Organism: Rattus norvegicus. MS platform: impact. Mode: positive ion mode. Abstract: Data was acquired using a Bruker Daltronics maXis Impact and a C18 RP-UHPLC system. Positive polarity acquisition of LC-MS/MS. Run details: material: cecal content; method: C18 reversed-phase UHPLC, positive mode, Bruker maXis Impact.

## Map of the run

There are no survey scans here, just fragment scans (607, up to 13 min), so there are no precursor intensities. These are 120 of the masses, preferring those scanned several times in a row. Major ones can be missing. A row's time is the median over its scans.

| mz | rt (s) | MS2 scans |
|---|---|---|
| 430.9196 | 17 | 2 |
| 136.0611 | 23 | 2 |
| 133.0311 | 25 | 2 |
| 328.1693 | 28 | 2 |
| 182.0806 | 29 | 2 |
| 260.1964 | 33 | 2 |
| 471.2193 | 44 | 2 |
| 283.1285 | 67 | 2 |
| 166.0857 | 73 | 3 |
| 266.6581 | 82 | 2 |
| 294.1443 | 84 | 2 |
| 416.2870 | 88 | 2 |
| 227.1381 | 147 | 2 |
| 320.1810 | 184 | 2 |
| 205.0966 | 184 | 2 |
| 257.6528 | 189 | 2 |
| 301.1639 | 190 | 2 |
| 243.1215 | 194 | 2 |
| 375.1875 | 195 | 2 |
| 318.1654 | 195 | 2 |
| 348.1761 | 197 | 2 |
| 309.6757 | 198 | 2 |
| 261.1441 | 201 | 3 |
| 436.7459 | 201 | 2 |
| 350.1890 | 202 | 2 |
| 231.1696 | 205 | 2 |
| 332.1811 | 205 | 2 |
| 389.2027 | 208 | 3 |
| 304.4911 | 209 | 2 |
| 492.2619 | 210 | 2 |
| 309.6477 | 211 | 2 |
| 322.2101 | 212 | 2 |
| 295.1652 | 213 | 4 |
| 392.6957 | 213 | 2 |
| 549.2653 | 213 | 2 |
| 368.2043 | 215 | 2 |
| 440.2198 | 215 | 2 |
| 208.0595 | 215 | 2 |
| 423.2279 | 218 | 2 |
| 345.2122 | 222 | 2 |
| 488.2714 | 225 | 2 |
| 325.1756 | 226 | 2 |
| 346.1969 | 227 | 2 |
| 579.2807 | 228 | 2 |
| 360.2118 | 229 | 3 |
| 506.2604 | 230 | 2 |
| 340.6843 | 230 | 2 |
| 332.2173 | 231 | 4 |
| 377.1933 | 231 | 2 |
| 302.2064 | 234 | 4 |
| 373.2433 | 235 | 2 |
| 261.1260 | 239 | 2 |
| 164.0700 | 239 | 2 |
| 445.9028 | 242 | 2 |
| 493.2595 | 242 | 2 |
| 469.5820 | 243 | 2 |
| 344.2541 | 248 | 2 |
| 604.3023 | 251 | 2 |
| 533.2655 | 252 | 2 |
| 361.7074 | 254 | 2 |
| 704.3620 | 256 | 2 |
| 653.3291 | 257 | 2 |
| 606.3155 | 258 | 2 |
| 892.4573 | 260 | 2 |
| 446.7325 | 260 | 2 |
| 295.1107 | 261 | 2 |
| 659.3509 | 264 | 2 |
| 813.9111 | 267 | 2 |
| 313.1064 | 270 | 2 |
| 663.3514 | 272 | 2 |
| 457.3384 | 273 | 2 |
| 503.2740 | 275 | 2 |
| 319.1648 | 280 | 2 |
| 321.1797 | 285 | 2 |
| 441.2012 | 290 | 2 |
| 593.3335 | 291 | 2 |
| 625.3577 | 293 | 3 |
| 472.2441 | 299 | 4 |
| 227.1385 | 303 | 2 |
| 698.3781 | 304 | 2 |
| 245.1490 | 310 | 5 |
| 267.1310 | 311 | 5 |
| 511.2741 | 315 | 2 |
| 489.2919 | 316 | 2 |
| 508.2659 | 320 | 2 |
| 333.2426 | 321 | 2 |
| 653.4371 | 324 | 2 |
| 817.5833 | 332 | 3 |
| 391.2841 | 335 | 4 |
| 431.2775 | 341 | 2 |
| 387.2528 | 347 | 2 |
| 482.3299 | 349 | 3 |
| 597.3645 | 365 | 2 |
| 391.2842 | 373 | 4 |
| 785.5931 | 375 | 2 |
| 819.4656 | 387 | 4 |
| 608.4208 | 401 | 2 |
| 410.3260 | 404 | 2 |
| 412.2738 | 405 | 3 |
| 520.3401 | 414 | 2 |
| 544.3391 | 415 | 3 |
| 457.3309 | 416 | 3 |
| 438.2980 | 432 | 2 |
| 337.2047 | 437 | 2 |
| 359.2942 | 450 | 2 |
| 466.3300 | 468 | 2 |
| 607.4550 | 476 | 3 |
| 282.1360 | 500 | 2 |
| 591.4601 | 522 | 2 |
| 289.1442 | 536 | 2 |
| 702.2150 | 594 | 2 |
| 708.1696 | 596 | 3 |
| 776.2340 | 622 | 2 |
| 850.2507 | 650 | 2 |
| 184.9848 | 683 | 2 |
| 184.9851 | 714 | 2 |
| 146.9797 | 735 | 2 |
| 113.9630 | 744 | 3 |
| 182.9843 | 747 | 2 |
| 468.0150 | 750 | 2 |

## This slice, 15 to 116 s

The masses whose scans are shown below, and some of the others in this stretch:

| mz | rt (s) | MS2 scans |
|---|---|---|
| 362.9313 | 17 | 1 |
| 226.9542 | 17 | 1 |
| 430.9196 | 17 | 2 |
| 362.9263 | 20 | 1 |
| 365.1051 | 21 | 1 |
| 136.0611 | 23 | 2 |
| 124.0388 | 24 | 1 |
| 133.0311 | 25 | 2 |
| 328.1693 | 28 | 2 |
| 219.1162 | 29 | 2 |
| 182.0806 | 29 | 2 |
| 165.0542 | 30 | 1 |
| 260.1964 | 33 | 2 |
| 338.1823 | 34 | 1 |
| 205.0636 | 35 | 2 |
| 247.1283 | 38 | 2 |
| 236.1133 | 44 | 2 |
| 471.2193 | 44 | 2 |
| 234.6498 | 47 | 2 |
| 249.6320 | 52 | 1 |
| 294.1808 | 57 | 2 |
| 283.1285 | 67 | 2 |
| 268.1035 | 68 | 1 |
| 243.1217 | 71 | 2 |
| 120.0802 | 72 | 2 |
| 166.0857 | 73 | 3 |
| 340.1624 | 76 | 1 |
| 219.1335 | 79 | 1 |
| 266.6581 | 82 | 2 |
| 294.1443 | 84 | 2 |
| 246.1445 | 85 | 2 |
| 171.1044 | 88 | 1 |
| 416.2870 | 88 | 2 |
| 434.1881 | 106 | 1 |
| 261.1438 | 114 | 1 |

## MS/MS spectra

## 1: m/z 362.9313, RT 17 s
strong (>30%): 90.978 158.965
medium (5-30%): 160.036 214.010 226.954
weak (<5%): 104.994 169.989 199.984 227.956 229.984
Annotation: Reads as salt cluster ion (C2H9O10SNa6+). (p = 0.97)

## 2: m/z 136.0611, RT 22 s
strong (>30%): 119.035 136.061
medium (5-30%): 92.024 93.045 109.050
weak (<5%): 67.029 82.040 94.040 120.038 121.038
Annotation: The ion is C5H6N5+. (p = 1.00). Class: Imidazopyrimidines.
Fragment ions:
  m/z 92.024 C4H2N3+ (CH4N2 lost)
  m/z 94.040 C4H4N3+ (CH2N2 lost)
  m/z 109.050 C4H5N4+ (HCN lost)
  m/z 119.035 C5H3N4+ (NH3 lost)
  m/z 136.061 C5H6N5+ precursor

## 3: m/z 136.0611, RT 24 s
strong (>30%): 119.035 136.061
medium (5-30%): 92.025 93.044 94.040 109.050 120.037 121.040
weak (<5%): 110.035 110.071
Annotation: [M+H]+, C5H5N5, Nc1ncnc2[nH]cnc12, Adenine [level 2]. (Imidazopyrimidines).
Fragment ions:
  m/z 92.025 C4H2N3+ (CH4N2 lost)
  m/z 94.040 C4H4N3+ (CH2N2 lost)
  m/z 109.050 C4H5N4+ (HCN lost)
  m/z 119.035 C5H3N4+ (NH3 lost)
  m/z 136.061 C5H6N5+ precursor

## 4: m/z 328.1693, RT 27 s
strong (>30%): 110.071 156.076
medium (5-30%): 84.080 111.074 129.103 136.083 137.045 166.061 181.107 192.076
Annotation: By mass alone: 110.071 C5H8N3+, 84.080 C5H10N+. Often a marker: 110.071 (histidine immonium); isomers are possible. Formula: undetermined. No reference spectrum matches.

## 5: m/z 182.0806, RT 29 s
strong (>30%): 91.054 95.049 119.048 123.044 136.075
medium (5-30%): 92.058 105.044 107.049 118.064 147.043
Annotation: [M+H]+ of Tyrosine (C9H11NO3); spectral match. NC(Cc1ccc(O)cc1)C(=O)O. (Carboxylic acids and derivatives).
Fragment ions:
  m/z 91.054 C7H7+ benzyl/tropylium
  m/z 95.049 C6H7O+ (piece *c1ccc(O)cc1)
  m/z 107.049 C7H7O+ hydroxybenzyl
  m/z 118.064 C8H8N+ (CH2O2 + H2O lost)
  m/z 119.048 C8H7O+ (CH5NO2 lost)
  m/z 123.044 C7H7O2+ (C2H5NO lost)
  m/z 136.075 C8H10NO+ tyrosine immonium
  m/z 147.043 C9H7O2+ (H2O + NH3 lost)

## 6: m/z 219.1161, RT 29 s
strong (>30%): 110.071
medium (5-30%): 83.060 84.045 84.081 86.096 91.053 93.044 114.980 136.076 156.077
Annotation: By mass alone: 86.096 C5H12N+, 84.081 C5H10N+, 83.060 C4H7N2+. Often a marker: 86.096 (leucine or isoleucine immonium), 84.081 (lysine or pipecolate immonium); isomers are possible. Formula: undetermined. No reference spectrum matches.

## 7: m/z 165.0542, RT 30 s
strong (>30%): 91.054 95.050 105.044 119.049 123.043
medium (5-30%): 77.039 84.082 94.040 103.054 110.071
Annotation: Losses from the precursor: C2H2O to 123.043, CH2O2 to 119.049, C2H2O3 to 91.054. By mass alone: 105.044 C6H5N2+, 103.054 C8H7+, 91.054 C7H7+, 77.039 C6H5+. Often a marker: 91.054 (benzyl or tropylium); isomers are possible. Formula: undetermined. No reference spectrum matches.

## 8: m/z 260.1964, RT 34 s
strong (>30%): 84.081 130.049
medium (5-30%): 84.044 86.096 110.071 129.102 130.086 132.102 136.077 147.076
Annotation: C12H26N3O3+; most likely C12H25N3O3 as [M+H]+. No structure assigned. (p = 0.95). Class: Carboxylic acids and derivatives.
Fragment ions:
  m/z 84.044 C4H6NO+
  m/z 84.081 C5H10N+
  m/z 86.096 C5H12N+
  m/z 110.071 C5H8N3+
  m/z 130.049 C5H8NO3+
  m/z 130.086 C6H12NO2+
  m/z 132.102 C6H14NO2+
  m/z 147.076 C5H11N2O3+
Chance of each structure for C12H25N3O3 [M+H]+:
  0.09 Lysyl-Isoleucine, CCC(C)C(NC(=O)C(N)CCCCN)C(=O)O
  0.05 isoleucyl-lysine, CCC(C)C(N)C(=O)NC(CCCCN)C(=O)O
  0.05 H-Lys-Leu-OH, CC(C)CC(NC(=O)C(N)CCCCN)C(=O)O
  0.03 6-amino-2-(2-aminohexanoylamino)hexanoic acid, CCCCC(N)C(=O)NC(CCCCN)C(=O)O
  0.78 other

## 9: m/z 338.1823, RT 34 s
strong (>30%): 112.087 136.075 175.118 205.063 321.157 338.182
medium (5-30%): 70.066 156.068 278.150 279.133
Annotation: [M+H]+ of C15H23N5O4; a weak lead is Arginyltyrosine, N=C(N)NCCCC(N)C(=O)NC(Cc1ccc(O)cc1)C(=O)O or something close to it. (p = 0.51). Class: Carboxylic acids and derivatives.
Fragment ions:
  m/z 112.087 C5H10N3+
  m/z 136.075 C8H10NO+
  m/z 156.068 C10H8N2+•
  m/z 175.118 C6H15N4O2+
  m/z 205.063 C13H7N3+•
  m/z 278.150 C14H20N3O3+ (CH4N2O lost)
  m/z 279.133 C14H19N2O4+ (CH5N3 lost)
  m/z 338.182 C15H24N5O4+ precursor
Chance of each structure for C15H23N5O4 [M+H]+:
  0.44 Arginyltyrosine, N=C(N)NCCCC(N)C(=O)NC(Cc1ccc(O)cc1)C(=O)O
  0.25 Kyotorphin, N=C(N)NCCCC(NC(=O)C(N)Cc1ccc(O)cc1)C(=O)O
  0.31 other

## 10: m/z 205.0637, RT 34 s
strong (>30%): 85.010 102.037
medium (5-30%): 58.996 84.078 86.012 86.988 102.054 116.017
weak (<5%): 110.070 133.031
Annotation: The ion is C7H13N2O3S+. (p = 0.95). Class: Carboxylic acids and derivatives.
Fragment ions:
  m/z 85.010 C4H5S+
  m/z 102.037 C4H8NS+
  m/z 102.054 C4H8NO2+
  m/z 116.017 C4H6NOS+ (C3H7NO2 lost)
  m/z 133.031 C5H9O2S+ (C2H4N2O lost)

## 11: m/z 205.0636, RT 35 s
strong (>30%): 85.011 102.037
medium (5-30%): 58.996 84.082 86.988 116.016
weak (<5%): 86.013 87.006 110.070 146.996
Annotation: C7H13N2O3S+; most likely C7H12N2O3S as [M+H]+. No structure assigned. (p = 0.94). Class: Carboxylic acids and derivatives.
Fragment ions:
  m/z 85.011 C4H5S+
  m/z 102.037 C4H8NS+
  m/z 116.016 C4H6NOS+ (C3H7NO2 lost)
Chance of each structure for C7H12N2O3S [M+H]+:
  0.18 C=CSCC(N)C(=O)NCC(=O)O (in silico)
  0.06 2-[(2-methyl-1,3-thiazolidine-4-carbonyl)amino]acetic acid, CC1NC(C(=O)NCC(=O)O)CS1
  0.76 other

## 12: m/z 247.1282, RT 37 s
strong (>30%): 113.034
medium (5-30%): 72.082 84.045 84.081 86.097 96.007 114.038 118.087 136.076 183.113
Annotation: Ion formula probably C10H19N2O5+. (p = 0.53).
Fragment ions:
  m/z 84.045 C4H6NO+
  m/z 84.081 C5H10N+
  m/z 96.007 C4H2NO2+
  m/z 113.034 C4H5N2O2+
  m/z 136.076 C8H10NO+

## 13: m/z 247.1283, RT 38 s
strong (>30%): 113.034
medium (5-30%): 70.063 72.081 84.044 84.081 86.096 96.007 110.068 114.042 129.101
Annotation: Ion formula probably C10H19N2O5+. (p = 0.53).
Fragment ions:
  m/z 72.081 C4H10N+
  m/z 84.044 C4H6NO+
  m/z 84.081 C5H10N+
  m/z 86.096 C5H12N+
  m/z 96.007 C4H2NO2+
  m/z 113.034 C4H5N2O2+

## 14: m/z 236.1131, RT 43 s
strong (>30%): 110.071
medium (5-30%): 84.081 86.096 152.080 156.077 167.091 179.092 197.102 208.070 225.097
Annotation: Ion formula probably C9H18NO6+. A better scan would help confirm this. Much of the strong signal is not assigned to this ion.

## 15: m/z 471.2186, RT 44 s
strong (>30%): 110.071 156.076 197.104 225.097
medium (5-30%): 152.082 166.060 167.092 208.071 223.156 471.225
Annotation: C19H31N6O8+; most likely C19H30N6O8 as [M+H]+. No structure assigned. (p = 0.91). Class: Polypeptides.
Fragment ions:
  m/z 110.071 C5H8N3+
  m/z 152.082 C7H10N3O+
  m/z 156.076 C6H10N3O2+
  m/z 166.060 C7H8N3O2+
  m/z 167.092 C7H11N4O+
  m/z 197.104 C10H15NO3+•
  m/z 208.071 C9H10N3O3+
  m/z 223.156 C13H21NO2+•
  m/z 225.097 C9H13N4O3+

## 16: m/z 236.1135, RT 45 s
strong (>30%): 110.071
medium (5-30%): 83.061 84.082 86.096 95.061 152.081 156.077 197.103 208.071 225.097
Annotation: By mass alone: 152.081 C7H10N3O+, 86.096 C5H12N+. Ranked ion formulas (unconfirmed): C10H14N5O2+ 0.47. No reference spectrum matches.

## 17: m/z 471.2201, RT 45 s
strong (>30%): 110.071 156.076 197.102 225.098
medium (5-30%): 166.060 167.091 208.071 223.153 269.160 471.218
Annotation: C19H31N6O8+; most likely C19H30N6O8 as [M+H]+. No structure assigned. (p = 0.90). Class: Polypeptides.
Fragment ions:
  m/z 110.071 C5H8N3+
  m/z 156.076 C6H10N3O2+
  m/z 166.060 C7H8N3O2+
  m/z 167.091 C6H15O5+
  m/z 197.102 C8H13N4O2+
  m/z 208.071 C9H10N3O3+
  m/z 223.153 C10H23O5+
  m/z 225.098 C9H13N4O3+
  m/z 471.218 C19H31N6O8+ precursor

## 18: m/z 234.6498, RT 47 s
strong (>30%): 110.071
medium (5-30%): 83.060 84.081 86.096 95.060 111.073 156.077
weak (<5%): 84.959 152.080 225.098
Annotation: Formula: undetermined. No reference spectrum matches.

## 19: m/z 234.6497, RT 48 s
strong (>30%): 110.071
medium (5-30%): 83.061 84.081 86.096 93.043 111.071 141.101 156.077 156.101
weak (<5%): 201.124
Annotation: Formula: undetermined. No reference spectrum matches.

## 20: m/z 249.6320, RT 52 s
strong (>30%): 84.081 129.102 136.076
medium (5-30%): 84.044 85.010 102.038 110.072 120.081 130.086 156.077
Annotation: Formula: undetermined. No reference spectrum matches.

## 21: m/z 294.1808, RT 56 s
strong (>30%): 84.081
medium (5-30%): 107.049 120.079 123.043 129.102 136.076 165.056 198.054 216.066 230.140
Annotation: [M+H]+ of C15H23N3O3; a weak lead is Lysylphenylalanine, NCCCCC(N)C(=O)NC(Cc1ccccc1)C(=O)O or something close to it. (p = 0.54). Class: Carboxylic acids and derivatives.
Fragment ions:
  m/z 84.081 C5H10N+
  m/z 107.049 C7H7O+
  m/z 123.043 C7H7O2+
  m/z 136.076 C8H10NO+
  m/z 165.056 C12H7N+•
  m/z 230.140 C14H18N2O+•

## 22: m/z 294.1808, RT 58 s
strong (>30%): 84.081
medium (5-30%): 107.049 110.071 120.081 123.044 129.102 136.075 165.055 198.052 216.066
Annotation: [M+H]+ of C15H23N3O3; a weak lead is Lysylphenylalanine, NCCCCC(N)C(=O)NC(Cc1ccccc1)C(=O)O or something close to it. (p = 0.55). Class: Carboxylic acids and derivatives.
Fragment ions:
  m/z 84.081 C5H10N+
  m/z 107.049 C7H7O+
  m/z 110.071 C5H8N3+
  m/z 123.044 C7H7O2+
  m/z 136.075 C8H10NO+

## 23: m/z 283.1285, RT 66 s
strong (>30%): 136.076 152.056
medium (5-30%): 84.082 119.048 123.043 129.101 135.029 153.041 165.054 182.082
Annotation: Ion formula probably C13H19N2O5+. (p = 0.69).
Fragment ions:
  m/z 119.048 C8H7O+
  m/z 123.043 C7H7O2+
  m/z 136.076 C8H10NO+
  m/z 153.041 C7H7NO3+•
  m/z 165.054 C9H9O3+
  m/z 182.082 C12H10N2+•
Chance of each structure for C13H18N2O5 [M+H]+:
  0.22 Thr-Tyr, CC(O)C(N)C(=O)NC(Cc1ccc(O)cc1)C(=O)O
  0.78 other

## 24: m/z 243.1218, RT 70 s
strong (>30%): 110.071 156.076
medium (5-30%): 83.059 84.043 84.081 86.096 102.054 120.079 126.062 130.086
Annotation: By mass alone: 110.071 C5H8N3+, 86.096 C5H12N+, 84.081 C5H10N+, 83.059 C4H7N2+. Often a marker: 110.071 (histidine immonium); isomers are possible. Formula: undetermined. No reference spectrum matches.

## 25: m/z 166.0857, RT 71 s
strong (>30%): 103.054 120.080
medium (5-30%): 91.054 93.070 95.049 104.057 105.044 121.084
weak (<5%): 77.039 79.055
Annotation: Neutral formula C9H11NO2 ([M+H]+); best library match Phenylalanine, SMILES NC(Cc1ccccc1)C(=O)O. Regioisomers cannot be ruled out by MS2. Class: Organic acids and derivatives > Carboxylic acids and derivatives.
Fragment ions:
  m/z 79.055 C6H7+ (piece *c1ccccc1)
  m/z 91.054 C7H7+ benzyl/tropylium
  m/z 93.070 C7H9+ (piece *Cc1ccccc1)
  m/z 95.049 C6H7O+ (C3H5NO lost)
  m/z 103.054 C8H7+ (CH5NO2 lost)

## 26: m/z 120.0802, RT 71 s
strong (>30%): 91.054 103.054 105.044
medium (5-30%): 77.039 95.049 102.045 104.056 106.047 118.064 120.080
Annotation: The ion is C8H10N+. May be an in-source fragment. (p = 1.00).
Fragment ions:
  m/z 77.039 C6H5+ (C2H5N lost)
  m/z 91.054 C7H7+ (CH3N lost)
  m/z 103.054 C8H7+ (NH3 lost)

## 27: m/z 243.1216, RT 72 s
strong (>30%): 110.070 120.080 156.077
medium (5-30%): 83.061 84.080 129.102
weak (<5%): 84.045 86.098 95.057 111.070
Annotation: By mass alone: 110.070 C5H8N3+, 84.080 C5H10N+. Often a marker: 110.070 (histidine immonium); isomers are possible. Formula: undetermined. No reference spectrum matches.

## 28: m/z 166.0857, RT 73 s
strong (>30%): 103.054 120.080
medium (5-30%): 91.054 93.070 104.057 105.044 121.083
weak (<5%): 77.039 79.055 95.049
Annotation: Putatively Phenylalanine (C9H11NO2, [M+H]+): NC(Cc1ccccc1)C(=O)O No standard was run, so an isomer is possible. (Carboxylic acids and derivatives).
Fragment ions:
  m/z 79.055 C6H7+ (piece *c1ccccc1)
  m/z 91.054 C7H7+ benzyl/tropylium
  m/z 93.070 C7H9+ (piece *Cc1ccccc1)
  m/z 95.049 C6H7O+ (C3H5NO lost)
  m/z 103.054 C8H7+ (CH5NO2 lost)

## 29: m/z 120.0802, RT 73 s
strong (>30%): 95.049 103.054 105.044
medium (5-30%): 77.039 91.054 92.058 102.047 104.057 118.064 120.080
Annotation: The ion is C8H10N+. May be an in-source fragment. (p = 0.94).
Fragment ions:
  m/z 77.039 C6H5+ (C2H5N lost)
  m/z 91.054 C7H7+ (CH3N lost)
  m/z 103.054 C8H7+ (NH3 lost)

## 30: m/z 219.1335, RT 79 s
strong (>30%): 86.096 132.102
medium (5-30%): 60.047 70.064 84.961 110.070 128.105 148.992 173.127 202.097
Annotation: C9H19N2O4+; most likely C9H18N2O4 as [M+H]+. No structure assigned. (p = 0.93). Class: Carboxylic acids and derivatives. A better scan would help confirm this.
Fragment ions:
  m/z 70.064 C4H8N+
  m/z 86.096 C5H12N+
  m/z 132.102 C6H14NO2+ (C3H5NO2 lost)
  m/z 173.127 C8H17N2O2+ (CH2O2 lost)

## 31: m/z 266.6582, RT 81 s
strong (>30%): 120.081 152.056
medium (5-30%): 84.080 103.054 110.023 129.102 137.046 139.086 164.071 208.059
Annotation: Formula: undetermined. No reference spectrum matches.

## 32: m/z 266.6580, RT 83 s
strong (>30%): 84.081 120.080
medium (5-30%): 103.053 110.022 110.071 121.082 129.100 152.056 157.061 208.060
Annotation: Formula: undetermined. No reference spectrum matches.

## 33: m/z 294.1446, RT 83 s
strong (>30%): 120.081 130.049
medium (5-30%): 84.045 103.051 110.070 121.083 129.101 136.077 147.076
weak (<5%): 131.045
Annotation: Level 2: Phe-Gln | C14H19N3O4 | [M+H]+ | NC(=O)CCC(NC(=O)C(N)Cc1ccccc1)C(=O)O. Class: Carboxylic acids and derivatives.
Fragment ions:
  m/z 84.045 C4H6NO+
  m/z 130.049 C5H8NO3+ (piece *C(CCC(N)=O)C(=O)O)
  m/z 147.076 C5H11N2O3+ (piece *NC(CCC(N)=O)C(=O)O)

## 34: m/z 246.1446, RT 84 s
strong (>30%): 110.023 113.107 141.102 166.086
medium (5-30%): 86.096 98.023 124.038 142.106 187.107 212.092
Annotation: [M+H]+ of C10H19N3O4; a weak lead is Asn-Leu, CC(C)CC(NC(=O)C(N)CC(N)=O)C(=O)O or something close to it. (p = 0.64). Class: Carboxylic acids and derivatives.
Fragment ions:
  m/z 86.096 C5H12N+
  m/z 98.023 C4H4NO2+
  m/z 110.023 C5H4NO2+
  m/z 113.107 C6H13N2+
  m/z 124.038 C6H6NO2+
  m/z 141.102 C7H13N2O+
  m/z 166.086 C9H12NO2+
  m/z 187.107 C8H15N2O3+ (C2H5NO lost)

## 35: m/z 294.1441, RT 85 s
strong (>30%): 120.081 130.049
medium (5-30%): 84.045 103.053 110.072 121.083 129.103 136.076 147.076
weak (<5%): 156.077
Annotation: [M+H]+ of Phe-Gln (C14H19N3O4); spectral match. NC(=O)CCC(NC(=O)C(N)Cc1ccccc1)C(=O)O. Class: Carboxylic acids and derivatives.
Fragment ions:
  m/z 84.045 C4H6NO+
  m/z 130.049 C5H8NO3+ (piece *C(CCC(N)=O)C(=O)O)
  m/z 136.076 C8H10NO+
  m/z 147.076 C5H11N2O3+ (piece *NC(CCC(N)=O)C(=O)O)

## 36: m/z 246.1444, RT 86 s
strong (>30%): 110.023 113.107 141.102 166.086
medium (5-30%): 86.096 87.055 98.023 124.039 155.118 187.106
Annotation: [M+H]+ of C10H19N3O4; a weak lead is Asn-Leu, CC(C)CC(NC(=O)C(N)CC(N)=O)C(=O)O or something close to it. (p = 0.65). Class: Carboxylic acids and derivatives.
Fragment ions:
  m/z 86.096 C5H12N+
  m/z 87.055 C3H7N2O+
  m/z 98.023 C4H4NO2+
  m/z 110.023 C5H4NO2+
  m/z 113.107 C6H13N2+
  m/z 124.039 C6H6NO2+
  m/z 141.102 C7H13N2O+
  m/z 166.086 C9H12NO2+
  m/z 187.106 C8H15N2O3+ (C2H5NO lost)

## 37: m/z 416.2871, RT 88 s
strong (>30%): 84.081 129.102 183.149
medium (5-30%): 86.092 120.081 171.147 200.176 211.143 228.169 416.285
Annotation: C19H38N5O5+; most likely C19H37N5O5 as [M+H]+. No structure assigned. (p = 0.96). Class: Carboxylic acids and derivatives.
Fragment ions:
  m/z 84.081 C5H10N+
  m/z 183.149 C10H19N2O+
  m/z 211.143 C11H19N2O2+
  m/z 228.169 C11H22N3O2+
  m/z 416.285 C19H38N5O5+ precursor
Chance of each structure for C19H37N5O5 [M+H]+:
  0.19 CC(NC(=O)C(NC(=O)C(NC(=O)C(N)CCCCN)C(C)C)C(C)C)C(=O)O (in silico)
  0.81 other

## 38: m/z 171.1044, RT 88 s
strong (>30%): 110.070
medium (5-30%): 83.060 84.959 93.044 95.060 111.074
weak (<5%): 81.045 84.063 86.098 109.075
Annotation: Formula: undetermined. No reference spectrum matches.

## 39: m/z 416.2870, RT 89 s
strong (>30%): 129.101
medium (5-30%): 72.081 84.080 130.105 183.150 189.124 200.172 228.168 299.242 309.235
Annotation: C19H38N5O5+; most likely C19H37N5O5 as [M+H]+. No structure assigned. (p = 0.95). Class: Carboxylic acids and derivatives.
Fragment ions:
  m/z 72.081 C4H10N+
  m/z 84.080 C5H10N+
  m/z 189.124 C8H17N2O3+
  m/z 299.242 C15H31N4O2+
Chance of each structure for C19H37N5O5 [M+H]+:
  0.19 CC(NC(=O)C(NC(=O)C(NC(=O)C(N)CCCCN)C(C)C)C(C)C)C(=O)O (in silico)
  0.81 other

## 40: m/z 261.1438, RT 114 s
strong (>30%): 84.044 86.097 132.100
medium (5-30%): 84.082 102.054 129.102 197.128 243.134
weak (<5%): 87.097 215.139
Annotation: C11H21N2O5+; most likely C11H20N2O5 as [M+H]+. No structure assigned. (p = 1.00). Class: Carboxylic acids and derivatives.
Fragment ions:
  m/z 84.044 C4H6NO+
  m/z 86.097 C5H12N+
  m/z 102.054 C4H8NO2+
  m/z 197.128 C10H17N2O2+ (CH2O2 + H2O lost)
  m/z 243.134 C11H19N2O4+ (H2O lost)
Chance of each structure for C11H20N2O5 [M+H]+:
  0.50 Glu-Leu, CC(C)CC(NC(=O)C(N)CCC(=O)O)C(=O)O
  0.04 glutamylisoleucine, CCC(C)C(NC(=O)C(N)CCC(=O)O)C(=O)O
  0.46 other

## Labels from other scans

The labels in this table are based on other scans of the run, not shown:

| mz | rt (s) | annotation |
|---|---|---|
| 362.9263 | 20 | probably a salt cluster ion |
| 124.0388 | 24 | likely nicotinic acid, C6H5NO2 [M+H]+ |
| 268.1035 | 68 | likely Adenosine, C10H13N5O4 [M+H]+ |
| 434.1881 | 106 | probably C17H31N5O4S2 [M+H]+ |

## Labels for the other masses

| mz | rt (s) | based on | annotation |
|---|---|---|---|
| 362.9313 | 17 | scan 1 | probably a salt cluster ion |
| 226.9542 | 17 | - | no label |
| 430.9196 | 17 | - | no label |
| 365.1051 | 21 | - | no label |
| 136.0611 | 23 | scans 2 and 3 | putatively Adenine, C5H5N5 [M+H]+ |
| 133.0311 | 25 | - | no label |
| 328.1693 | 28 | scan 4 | no label |
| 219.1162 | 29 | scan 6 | no label |
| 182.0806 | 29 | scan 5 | putatively Tyrosine, C9H11NO3 [M+H]+ |
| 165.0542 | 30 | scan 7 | no label |
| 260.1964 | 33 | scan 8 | probably C12H25N3O3 [M+H]+ |
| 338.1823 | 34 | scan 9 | tentatively Arginyltyrosine or an isomer, C15H23N5O4 [M+H]+ |
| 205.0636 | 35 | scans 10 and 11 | probably C7H12N2O3S [M+H]+ |
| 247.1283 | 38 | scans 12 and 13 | tentatively C10H19N2O5+ |
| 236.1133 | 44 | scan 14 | tentatively C9H18NO6+ (the spectrum may be mixed) |
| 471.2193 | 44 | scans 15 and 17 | probably C19H30N6O8 [M+H]+ |
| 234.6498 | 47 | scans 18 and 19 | no label |
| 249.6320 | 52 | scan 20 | no label |
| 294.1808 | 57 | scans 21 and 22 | tentatively Lysylphenylalanine or an isomer, C15H23N3O3 [M+H]+ |
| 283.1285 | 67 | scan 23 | tentatively C13H19N2O5+ |
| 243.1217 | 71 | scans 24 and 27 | no label |
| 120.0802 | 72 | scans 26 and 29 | C8H10N+ |
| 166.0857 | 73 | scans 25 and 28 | putatively Phenylalanine, C9H11NO2 [M+H]+ |
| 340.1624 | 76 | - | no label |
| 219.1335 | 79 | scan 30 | probably C9H18N2O4 [M+H]+ |
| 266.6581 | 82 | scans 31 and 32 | no label |
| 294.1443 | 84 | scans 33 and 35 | putatively Phe-Gln, C14H19N3O4 [M+H]+ |
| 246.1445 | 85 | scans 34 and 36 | tentatively Asn-Leu or an isomer, C10H19N3O4 [M+H]+ |
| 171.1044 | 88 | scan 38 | no label |
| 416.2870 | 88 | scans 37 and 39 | probably C19H37N5O5 [M+H]+ |
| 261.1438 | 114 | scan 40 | probably C11H20N2O5 [M+H]+ |